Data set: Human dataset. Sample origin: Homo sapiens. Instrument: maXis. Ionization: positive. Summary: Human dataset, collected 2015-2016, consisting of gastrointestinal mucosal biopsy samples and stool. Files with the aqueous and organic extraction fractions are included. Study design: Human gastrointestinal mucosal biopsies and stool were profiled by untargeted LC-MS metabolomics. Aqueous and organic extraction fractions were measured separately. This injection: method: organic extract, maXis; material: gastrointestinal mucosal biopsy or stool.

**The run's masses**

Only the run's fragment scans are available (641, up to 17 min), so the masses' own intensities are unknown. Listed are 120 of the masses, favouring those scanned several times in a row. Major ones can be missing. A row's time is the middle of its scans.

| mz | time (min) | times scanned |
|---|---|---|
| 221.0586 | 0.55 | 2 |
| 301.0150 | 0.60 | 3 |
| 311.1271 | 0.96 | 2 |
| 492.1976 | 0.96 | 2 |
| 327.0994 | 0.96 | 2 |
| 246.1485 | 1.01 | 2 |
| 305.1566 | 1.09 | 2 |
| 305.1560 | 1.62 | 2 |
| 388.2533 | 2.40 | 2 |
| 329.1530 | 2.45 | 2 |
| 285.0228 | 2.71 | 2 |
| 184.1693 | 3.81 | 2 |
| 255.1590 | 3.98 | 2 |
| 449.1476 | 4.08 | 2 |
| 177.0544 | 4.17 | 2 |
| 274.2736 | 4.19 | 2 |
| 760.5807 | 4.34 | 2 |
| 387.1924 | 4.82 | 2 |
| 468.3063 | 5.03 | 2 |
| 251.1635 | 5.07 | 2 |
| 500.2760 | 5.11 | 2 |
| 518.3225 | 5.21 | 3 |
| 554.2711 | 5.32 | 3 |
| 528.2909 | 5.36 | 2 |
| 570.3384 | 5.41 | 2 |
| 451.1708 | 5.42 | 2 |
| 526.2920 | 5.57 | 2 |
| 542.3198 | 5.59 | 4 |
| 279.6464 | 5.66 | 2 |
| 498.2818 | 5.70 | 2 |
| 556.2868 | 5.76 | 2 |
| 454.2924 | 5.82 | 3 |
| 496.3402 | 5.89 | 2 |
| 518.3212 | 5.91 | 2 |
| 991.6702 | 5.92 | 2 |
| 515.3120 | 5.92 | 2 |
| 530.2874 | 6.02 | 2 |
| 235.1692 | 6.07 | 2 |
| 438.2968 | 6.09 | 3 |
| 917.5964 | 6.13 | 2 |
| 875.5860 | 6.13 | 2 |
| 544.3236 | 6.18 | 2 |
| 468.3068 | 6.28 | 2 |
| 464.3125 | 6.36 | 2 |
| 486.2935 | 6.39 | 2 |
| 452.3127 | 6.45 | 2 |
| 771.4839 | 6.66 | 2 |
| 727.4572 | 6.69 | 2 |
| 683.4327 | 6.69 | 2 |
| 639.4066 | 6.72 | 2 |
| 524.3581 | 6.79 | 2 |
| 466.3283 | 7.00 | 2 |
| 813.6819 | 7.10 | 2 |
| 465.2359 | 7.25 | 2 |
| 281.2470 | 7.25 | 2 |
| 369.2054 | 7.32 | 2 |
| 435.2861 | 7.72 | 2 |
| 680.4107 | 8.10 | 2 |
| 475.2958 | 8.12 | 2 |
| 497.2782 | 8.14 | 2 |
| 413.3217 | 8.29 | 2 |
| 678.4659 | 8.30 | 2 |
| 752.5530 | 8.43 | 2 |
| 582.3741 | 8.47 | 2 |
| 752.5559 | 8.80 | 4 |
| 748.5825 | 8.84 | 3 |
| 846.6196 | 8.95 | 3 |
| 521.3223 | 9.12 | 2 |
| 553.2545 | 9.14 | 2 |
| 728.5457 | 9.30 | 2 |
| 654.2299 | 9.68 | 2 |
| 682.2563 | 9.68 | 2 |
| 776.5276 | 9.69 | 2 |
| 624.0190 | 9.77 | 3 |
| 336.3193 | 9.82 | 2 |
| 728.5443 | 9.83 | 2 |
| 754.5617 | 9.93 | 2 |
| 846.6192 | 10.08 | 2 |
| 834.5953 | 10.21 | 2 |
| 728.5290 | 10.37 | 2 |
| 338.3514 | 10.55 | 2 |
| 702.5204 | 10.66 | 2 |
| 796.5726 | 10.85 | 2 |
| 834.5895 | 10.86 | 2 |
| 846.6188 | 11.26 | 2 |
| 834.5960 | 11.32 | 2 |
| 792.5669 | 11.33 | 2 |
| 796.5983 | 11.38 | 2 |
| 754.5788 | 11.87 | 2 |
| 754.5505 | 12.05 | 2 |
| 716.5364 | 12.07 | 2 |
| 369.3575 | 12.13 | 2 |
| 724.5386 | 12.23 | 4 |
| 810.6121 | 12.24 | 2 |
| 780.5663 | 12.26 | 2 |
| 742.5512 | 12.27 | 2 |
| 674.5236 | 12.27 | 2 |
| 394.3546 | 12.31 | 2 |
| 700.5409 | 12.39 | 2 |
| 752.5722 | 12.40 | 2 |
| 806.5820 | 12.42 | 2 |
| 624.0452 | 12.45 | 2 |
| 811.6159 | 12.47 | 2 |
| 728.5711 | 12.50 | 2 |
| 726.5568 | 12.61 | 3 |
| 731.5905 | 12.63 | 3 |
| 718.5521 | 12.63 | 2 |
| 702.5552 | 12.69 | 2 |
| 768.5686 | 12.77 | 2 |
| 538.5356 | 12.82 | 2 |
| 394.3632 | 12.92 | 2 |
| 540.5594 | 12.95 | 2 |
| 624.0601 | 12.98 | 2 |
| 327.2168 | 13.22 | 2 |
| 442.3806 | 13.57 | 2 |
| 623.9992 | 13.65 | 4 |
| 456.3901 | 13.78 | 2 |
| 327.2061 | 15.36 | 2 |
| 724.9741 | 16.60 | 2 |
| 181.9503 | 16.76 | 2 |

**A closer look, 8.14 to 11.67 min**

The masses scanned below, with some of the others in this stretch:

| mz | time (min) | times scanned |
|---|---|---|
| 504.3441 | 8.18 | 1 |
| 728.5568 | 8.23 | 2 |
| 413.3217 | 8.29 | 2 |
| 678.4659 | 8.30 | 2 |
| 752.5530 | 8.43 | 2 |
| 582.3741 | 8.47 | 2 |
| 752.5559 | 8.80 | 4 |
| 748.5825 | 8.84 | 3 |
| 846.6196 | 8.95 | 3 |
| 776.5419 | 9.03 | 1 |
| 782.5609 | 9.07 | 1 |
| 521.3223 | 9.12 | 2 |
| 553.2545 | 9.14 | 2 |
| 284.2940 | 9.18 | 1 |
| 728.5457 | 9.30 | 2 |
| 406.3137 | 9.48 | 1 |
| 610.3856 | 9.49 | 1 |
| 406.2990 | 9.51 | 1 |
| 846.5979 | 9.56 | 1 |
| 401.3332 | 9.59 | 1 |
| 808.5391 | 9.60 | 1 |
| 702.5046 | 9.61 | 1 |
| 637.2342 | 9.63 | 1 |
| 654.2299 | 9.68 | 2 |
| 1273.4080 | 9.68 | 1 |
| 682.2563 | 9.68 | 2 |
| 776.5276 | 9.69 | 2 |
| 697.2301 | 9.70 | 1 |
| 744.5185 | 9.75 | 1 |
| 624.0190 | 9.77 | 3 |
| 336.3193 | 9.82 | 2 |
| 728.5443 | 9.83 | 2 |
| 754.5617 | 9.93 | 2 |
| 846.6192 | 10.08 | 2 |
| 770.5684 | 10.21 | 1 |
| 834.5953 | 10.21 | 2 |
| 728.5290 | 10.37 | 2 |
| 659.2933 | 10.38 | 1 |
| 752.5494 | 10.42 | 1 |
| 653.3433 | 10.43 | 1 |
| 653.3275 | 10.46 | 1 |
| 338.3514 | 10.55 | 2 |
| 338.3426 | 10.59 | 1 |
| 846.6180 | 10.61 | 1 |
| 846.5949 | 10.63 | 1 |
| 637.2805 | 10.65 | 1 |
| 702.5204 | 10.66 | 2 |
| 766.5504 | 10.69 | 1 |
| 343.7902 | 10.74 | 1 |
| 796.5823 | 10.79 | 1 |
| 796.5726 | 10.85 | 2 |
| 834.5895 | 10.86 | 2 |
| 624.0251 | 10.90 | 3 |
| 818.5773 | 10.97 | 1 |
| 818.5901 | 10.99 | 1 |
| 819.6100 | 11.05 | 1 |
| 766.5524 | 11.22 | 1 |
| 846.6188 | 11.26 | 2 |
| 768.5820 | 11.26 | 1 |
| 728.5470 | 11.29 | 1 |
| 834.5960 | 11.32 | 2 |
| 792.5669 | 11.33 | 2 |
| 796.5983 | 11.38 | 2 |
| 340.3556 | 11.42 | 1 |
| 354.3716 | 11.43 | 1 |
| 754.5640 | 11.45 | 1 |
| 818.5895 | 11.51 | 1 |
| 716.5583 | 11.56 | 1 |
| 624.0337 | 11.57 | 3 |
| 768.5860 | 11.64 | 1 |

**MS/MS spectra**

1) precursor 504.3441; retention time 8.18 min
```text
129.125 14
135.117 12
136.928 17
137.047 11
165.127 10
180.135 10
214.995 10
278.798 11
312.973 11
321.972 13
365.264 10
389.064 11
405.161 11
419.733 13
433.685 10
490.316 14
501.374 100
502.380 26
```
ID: Small ions: 135.117 C10H15+. No confident formula. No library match.

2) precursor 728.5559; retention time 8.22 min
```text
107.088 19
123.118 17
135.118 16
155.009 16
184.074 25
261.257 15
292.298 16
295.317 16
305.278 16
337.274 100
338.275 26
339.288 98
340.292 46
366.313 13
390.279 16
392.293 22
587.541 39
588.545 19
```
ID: The ion is C41H79NO7P+. Confidence 0.98. Likely class: Glycerophospholipids.
Peak assignments:
587.541: C39H71O3+
339.288: C21H39O3+
337.274: C21H37O3+
292.298: C20H38N+
261.257: C19H33+
155.009: C3H8O5P+

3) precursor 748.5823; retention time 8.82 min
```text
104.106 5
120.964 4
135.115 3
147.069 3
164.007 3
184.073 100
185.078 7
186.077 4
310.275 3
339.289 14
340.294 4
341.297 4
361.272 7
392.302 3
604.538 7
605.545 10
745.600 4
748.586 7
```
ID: phosphatidylcholine; PC 33:0; C41H82NO8P; [M+H]+. Sum composition; the individual chains are not resolved.
Peak assignments:
748.586: C41H83NO8P+ precursor
604.538: C35H75NO4P+
361.272: C23H37O3+
339.289: C21H39O3+
104.106: C5H14NO+

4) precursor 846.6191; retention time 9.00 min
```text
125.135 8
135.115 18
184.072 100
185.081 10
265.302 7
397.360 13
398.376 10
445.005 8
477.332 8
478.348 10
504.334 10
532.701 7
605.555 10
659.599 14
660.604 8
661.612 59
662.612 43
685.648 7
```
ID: phosphatidylserine; PS 40:1; C46H88NO10P; [M+H]+. Only the total of carbons and double bonds is known.
Peak assignments:
661.612: C43H81O4+
660.604: C39H83NO4P+
659.599: C43H79O4+
477.332: C25H50O6P+
398.376: C28H48N+
185.081: C9H13O4+
135.115: C10H15+

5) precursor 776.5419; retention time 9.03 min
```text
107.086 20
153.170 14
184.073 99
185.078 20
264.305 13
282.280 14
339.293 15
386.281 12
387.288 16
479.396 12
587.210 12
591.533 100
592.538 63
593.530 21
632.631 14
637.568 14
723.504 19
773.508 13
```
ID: Probably PS 35:1, C41H78NO10P, as [M+H]+. Confidence 0.74.
Peak assignments:
592.538: C34H75NO4P+
591.533: C38H71O4+
387.288: C25H39O3+
282.280: C18H36NO+
107.086: C8H11+

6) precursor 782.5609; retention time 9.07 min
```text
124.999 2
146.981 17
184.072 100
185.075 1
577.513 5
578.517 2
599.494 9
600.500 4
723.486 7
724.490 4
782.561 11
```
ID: The ion is C42H82NNaO8P+. Confidence 0.97. Likely class: Glycerophospholipids.
Peak assignments:
782.561: C42H82NNaO8P+ precursor
723.486: C39H73NaO8P+
146.981: C2H5NaO4P+

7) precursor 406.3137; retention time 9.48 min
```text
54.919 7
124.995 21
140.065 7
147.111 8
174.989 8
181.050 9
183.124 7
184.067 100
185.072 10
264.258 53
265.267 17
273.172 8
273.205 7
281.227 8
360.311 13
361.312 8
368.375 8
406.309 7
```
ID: Small ions: 147.111 C6H15N2O2+. No confident formula. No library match.

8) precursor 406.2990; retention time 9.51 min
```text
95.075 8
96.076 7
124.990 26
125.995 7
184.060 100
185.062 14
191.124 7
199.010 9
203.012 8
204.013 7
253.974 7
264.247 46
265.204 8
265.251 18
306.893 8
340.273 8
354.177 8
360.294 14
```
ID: Losses from the precursor: CH2O2 to 360.294. No confident formula. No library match.

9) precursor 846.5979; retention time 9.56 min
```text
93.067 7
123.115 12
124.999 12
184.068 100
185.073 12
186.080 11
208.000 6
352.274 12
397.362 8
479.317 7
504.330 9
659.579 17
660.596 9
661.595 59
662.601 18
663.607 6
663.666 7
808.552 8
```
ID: Ion formula probably C49H85NO8P+.

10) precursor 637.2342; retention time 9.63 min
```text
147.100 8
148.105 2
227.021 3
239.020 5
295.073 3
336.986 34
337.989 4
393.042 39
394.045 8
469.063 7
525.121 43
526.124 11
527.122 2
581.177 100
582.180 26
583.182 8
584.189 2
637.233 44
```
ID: Formula candidates: C31H38N2NaO11+ 0.12. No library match.

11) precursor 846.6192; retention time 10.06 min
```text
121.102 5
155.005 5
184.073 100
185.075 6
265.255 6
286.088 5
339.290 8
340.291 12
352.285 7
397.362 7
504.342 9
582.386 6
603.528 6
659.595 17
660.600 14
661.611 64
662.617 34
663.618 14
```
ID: Lipid: PS 40:1 (C46H88NO10P, [M+H]+).
Peak assignments:
662.617: C39H85NO4P+
661.611: C43H81O4+
660.600: C39H83NO4P+
659.595: C43H79O4+
504.342: C26H51NO6P+
352.285: C21H38NO3+
339.290: C21H39O3+
121.102: C9H13+

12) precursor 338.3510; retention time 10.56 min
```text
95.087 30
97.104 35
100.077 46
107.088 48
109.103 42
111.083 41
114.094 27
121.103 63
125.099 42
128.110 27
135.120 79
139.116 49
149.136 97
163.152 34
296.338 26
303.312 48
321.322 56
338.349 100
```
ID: Losses from the precursor: NH3 to 321.322. No confident formula. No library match.

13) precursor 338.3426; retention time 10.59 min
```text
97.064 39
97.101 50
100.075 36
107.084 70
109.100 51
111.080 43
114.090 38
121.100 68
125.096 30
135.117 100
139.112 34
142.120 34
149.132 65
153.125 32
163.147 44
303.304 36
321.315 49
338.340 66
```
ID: Level 3: C22H43NO | [M+H]+ | FA 22:1 amide or isomer. Double-bond position and branching are not determined.
Peak assignments:
338.340: C22H44NO+ precursor
321.315: C22H41O+
303.304: C22H39+
163.147: C12H19+
149.132: C11H17+
139.112: C9H15O+
135.117: C10H15+
125.096: C8H13O+
121.100: C9H13+
114.090: C6H12NO+
109.100: C8H13+
107.084: C8H11+
100.075: C5H10NO+
97.101: C7H13+

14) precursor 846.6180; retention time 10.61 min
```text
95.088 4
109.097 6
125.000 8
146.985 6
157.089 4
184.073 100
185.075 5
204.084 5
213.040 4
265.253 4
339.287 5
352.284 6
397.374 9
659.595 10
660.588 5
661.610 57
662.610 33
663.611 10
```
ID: Likely formula C46H88NO10P ([M+H]+, ion C46H89NO10P+). Confidence 0.95. Likely class: Glycerophospholipids.
Peak assignments:
661.610: C43H81O4+
659.595: C43H79O4+
352.284: C21H38NO3+
339.287: C21H39O3+
265.253: C18H33O+
213.040: C9H9O6+
146.985: C4H4O4P+
125.000: C2H6O4P+

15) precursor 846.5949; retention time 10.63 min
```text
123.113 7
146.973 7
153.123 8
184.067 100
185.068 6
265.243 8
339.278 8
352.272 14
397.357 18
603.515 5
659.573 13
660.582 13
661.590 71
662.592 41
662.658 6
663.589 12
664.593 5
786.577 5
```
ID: Ion formula probably C49H85NO8P+.

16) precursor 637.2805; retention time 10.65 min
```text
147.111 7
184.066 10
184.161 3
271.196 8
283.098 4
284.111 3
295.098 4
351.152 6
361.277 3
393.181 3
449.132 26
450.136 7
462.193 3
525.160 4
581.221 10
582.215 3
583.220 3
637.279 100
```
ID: Losses from the precursor: C4H8 to 581.221. Small ions: 147.111 C6H15N2O2+. No confident formula. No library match.

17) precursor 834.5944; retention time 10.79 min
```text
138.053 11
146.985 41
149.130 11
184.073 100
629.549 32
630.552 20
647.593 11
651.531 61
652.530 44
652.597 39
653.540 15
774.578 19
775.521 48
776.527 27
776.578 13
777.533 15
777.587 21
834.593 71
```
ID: Probably PC 40:6, C48H84NO8P, as [M+H]+. A better scan would help confirm this. Confidence 0.83.
Peak assignments:
834.593: C48H85NO8P+ precursor
776.527: C44H75NO8P+
775.521: C45H76O8P+
774.578: C46H81NO6P+
630.552: C37H77NO4P+
629.549: C41H73O4+
146.985: C4H4O4P+

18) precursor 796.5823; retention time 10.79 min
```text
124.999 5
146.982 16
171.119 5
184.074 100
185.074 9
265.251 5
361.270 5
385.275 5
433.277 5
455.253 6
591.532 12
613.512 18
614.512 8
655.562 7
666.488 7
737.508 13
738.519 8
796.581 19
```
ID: Ion formula probably C45H83NO8P+. Confidence 0.83.
Peak assignments:
796.581: C45H83NO8P+ precursor
737.508: C42H74O8P+
655.562: C43H75O4+
614.512: C39H68NO4+
591.532: C38H71O4+
455.253: C24H40O6P+
361.270: C23H37O3+
265.251: C18H33O+
124.999: C2H6O4P+

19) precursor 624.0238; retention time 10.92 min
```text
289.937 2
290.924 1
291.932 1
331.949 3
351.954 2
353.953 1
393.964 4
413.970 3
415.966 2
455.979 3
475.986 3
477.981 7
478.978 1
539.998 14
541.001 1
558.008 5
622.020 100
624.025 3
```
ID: Likely inorganic or metal-containing ion. A better scan would help confirm this. Confidence 0.66.

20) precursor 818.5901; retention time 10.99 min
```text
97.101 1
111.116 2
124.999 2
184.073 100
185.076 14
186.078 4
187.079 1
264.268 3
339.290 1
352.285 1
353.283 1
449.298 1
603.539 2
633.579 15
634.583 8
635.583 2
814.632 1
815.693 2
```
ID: Likely formula C44H84NO10P ([M+H]+, ion C44H85NO10P+). Confidence 0.96.
Peak assignments:
634.583: C37H81NO4P+
633.579: C41H77O4+

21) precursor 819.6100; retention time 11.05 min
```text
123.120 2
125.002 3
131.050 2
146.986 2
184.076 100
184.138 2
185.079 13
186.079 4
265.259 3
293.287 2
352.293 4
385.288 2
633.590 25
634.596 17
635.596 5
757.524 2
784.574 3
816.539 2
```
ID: A weak lead: PC O-40:7, C48H84NO7P, [M+H]+. What was isolated is the M+1 isotope of that ion. Confidence 0.57.

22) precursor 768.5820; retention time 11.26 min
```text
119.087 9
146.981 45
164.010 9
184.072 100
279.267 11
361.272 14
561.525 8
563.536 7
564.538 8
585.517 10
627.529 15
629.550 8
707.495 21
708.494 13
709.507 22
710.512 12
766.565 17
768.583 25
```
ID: Losses from the precursor: C3H9N to 709.507. No confident formula. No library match.

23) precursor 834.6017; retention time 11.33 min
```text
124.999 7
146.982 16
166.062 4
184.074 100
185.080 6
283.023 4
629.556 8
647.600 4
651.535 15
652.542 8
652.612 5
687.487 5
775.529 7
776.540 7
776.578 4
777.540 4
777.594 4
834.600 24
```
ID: Likely formula C48H84NO8P ([M+H]+, ion C48H85NO8P+). Confidence 0.85. Likely class: Glycerophospholipids.
Peak assignments:
834.600: C48H85NO8P+ precursor
777.540: C45H78O8P+
775.529: C45H76O8P+
124.999: C2H6O4P+

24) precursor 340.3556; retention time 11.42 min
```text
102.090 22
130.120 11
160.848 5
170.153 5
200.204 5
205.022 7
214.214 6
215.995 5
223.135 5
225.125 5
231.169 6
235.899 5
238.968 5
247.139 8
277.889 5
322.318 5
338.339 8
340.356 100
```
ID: Ion formula probably C22H46NO+.

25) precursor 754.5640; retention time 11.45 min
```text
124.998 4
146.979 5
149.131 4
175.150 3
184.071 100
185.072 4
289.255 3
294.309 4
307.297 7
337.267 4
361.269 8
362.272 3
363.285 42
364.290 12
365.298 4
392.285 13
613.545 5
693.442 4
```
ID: Ion formula probably C43H79NO7P+. What was isolated is the M+2 isotope of that ion. Confidence 0.56.

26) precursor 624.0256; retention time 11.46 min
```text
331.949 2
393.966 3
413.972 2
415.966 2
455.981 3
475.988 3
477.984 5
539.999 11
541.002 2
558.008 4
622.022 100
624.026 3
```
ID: Likely inorganic or metal-containing ion. A better scan would help confirm this. Confidence 0.65.

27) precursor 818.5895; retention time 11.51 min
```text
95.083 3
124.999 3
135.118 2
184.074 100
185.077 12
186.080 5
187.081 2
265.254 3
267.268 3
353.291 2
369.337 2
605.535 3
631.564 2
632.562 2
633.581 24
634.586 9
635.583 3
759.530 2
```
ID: Likely formula C44H84NO10P ([M+H]+, ion C44H85NO10P+). Confidence 0.95. Likely class: Glycerophospholipids.
Peak assignments:
633.581: C41H77O4+

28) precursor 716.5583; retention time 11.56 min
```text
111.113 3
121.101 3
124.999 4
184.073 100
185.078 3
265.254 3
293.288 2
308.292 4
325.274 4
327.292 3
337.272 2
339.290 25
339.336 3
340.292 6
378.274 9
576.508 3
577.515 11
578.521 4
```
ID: Level 3: PC O-32:2 | C40H78NO7P | [M+H]+. Only the total of carbons and double bonds is known.
Peak assignments:
578.521: C33H73NO4P+
577.515: C37H69O4+
378.274: C19H41NO4P+
339.290: C21H39O3+
325.274: C20H37O3+
124.999: C2H6O4P+

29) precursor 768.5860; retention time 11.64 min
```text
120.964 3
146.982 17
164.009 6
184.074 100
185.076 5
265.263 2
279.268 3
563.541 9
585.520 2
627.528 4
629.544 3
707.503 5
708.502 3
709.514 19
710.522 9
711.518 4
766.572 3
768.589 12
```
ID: A weak lead: PC O-36:4, C44H82NO7P, [M+H]+. A better scan would help confirm this. Confidence 0.56.
Peak assignments:
768.589: C44H83NO7P+ precursor
709.514: C41H74O7P+

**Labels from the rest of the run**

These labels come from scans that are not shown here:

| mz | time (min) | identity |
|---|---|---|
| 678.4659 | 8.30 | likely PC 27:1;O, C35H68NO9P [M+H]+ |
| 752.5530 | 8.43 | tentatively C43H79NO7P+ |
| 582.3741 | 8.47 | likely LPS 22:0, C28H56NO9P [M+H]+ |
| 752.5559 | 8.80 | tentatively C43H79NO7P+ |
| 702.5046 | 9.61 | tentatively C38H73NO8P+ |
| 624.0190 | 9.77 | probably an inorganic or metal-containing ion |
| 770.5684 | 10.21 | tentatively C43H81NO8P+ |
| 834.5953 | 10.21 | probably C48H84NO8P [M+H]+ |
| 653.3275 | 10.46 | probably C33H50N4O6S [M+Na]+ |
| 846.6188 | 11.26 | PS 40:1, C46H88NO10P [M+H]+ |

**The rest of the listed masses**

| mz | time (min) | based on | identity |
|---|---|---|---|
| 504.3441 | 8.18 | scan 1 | unknown |
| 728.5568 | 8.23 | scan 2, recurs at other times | C41H79NO7P+ (perhaps background, or a peak's tail) |
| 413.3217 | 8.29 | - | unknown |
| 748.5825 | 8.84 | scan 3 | PC 33:0, C41H82NO8P [M+H]+ |
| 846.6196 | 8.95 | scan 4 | PS 40:1, C46H88NO10P [M+H]+ |
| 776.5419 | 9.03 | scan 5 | likely PS 35:1, C41H78NO10P [M+H]+ |
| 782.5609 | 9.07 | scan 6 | C42H82NNaO8P+ |
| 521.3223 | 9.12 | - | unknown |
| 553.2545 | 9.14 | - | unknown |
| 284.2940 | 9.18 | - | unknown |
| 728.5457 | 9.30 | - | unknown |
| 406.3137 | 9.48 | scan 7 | unknown |
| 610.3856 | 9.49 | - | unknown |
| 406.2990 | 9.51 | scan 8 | unknown |
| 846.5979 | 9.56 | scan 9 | tentatively C49H85NO8P+ |
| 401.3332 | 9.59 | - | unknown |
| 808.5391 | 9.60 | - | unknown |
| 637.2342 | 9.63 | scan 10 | unknown |
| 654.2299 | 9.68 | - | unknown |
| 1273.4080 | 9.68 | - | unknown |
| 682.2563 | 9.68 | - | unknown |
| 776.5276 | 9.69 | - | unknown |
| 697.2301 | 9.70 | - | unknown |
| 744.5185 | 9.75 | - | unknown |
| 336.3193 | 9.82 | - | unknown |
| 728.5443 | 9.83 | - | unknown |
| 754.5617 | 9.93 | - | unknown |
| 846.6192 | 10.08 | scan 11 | PS 40:1, C46H88NO10P [M+H]+ |
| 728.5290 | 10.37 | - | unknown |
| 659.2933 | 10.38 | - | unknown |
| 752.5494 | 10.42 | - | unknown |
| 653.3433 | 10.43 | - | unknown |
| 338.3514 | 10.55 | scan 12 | unknown |
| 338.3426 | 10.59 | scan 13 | tentatively FA 22:1 amide or an isomer, C22H43NO [M+H]+, usually a lab contaminant |
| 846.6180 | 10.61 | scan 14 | probably C46H88NO10P [M+H]+ |
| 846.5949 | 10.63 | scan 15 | tentatively C49H85NO8P+ |
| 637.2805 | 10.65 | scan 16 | unknown |
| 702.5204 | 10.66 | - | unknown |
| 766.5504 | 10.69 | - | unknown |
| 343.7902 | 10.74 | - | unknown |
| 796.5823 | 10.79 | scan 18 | tentatively C45H83NO8P+ |
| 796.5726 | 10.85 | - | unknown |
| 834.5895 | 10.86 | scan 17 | likely PC 40:6, C48H84NO8P [M+H]+ |
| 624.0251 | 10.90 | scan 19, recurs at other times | probably an inorganic or metal-containing ion (perhaps background, or a peak's tail) |
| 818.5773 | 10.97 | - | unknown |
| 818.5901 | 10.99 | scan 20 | probably C44H84NO10P [M+H]+ |
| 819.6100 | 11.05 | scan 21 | perhaps an isotope peak of C48H85NO7P+ |
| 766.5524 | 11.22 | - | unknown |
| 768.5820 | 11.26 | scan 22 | unknown |
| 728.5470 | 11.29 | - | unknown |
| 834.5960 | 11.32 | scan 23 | probably C48H84NO8P [M+H]+ |
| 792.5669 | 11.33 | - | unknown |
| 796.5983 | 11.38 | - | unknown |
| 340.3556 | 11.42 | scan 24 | tentatively C22H46NO+ |
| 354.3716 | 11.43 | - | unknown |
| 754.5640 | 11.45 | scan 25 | perhaps an isotope peak of C43H79NO7P+ |
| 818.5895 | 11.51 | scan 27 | probably C44H84NO10P [M+H]+ |
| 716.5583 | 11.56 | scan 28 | PC O-32:2, C40H78NO7P [M+H]+ |
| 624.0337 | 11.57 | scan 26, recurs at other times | probably an inorganic or metal-containing ion (perhaps background, or a peak's tail) |
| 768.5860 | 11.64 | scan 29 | tentatively PC O-36:4, C44H82NO7P [M+H]+ |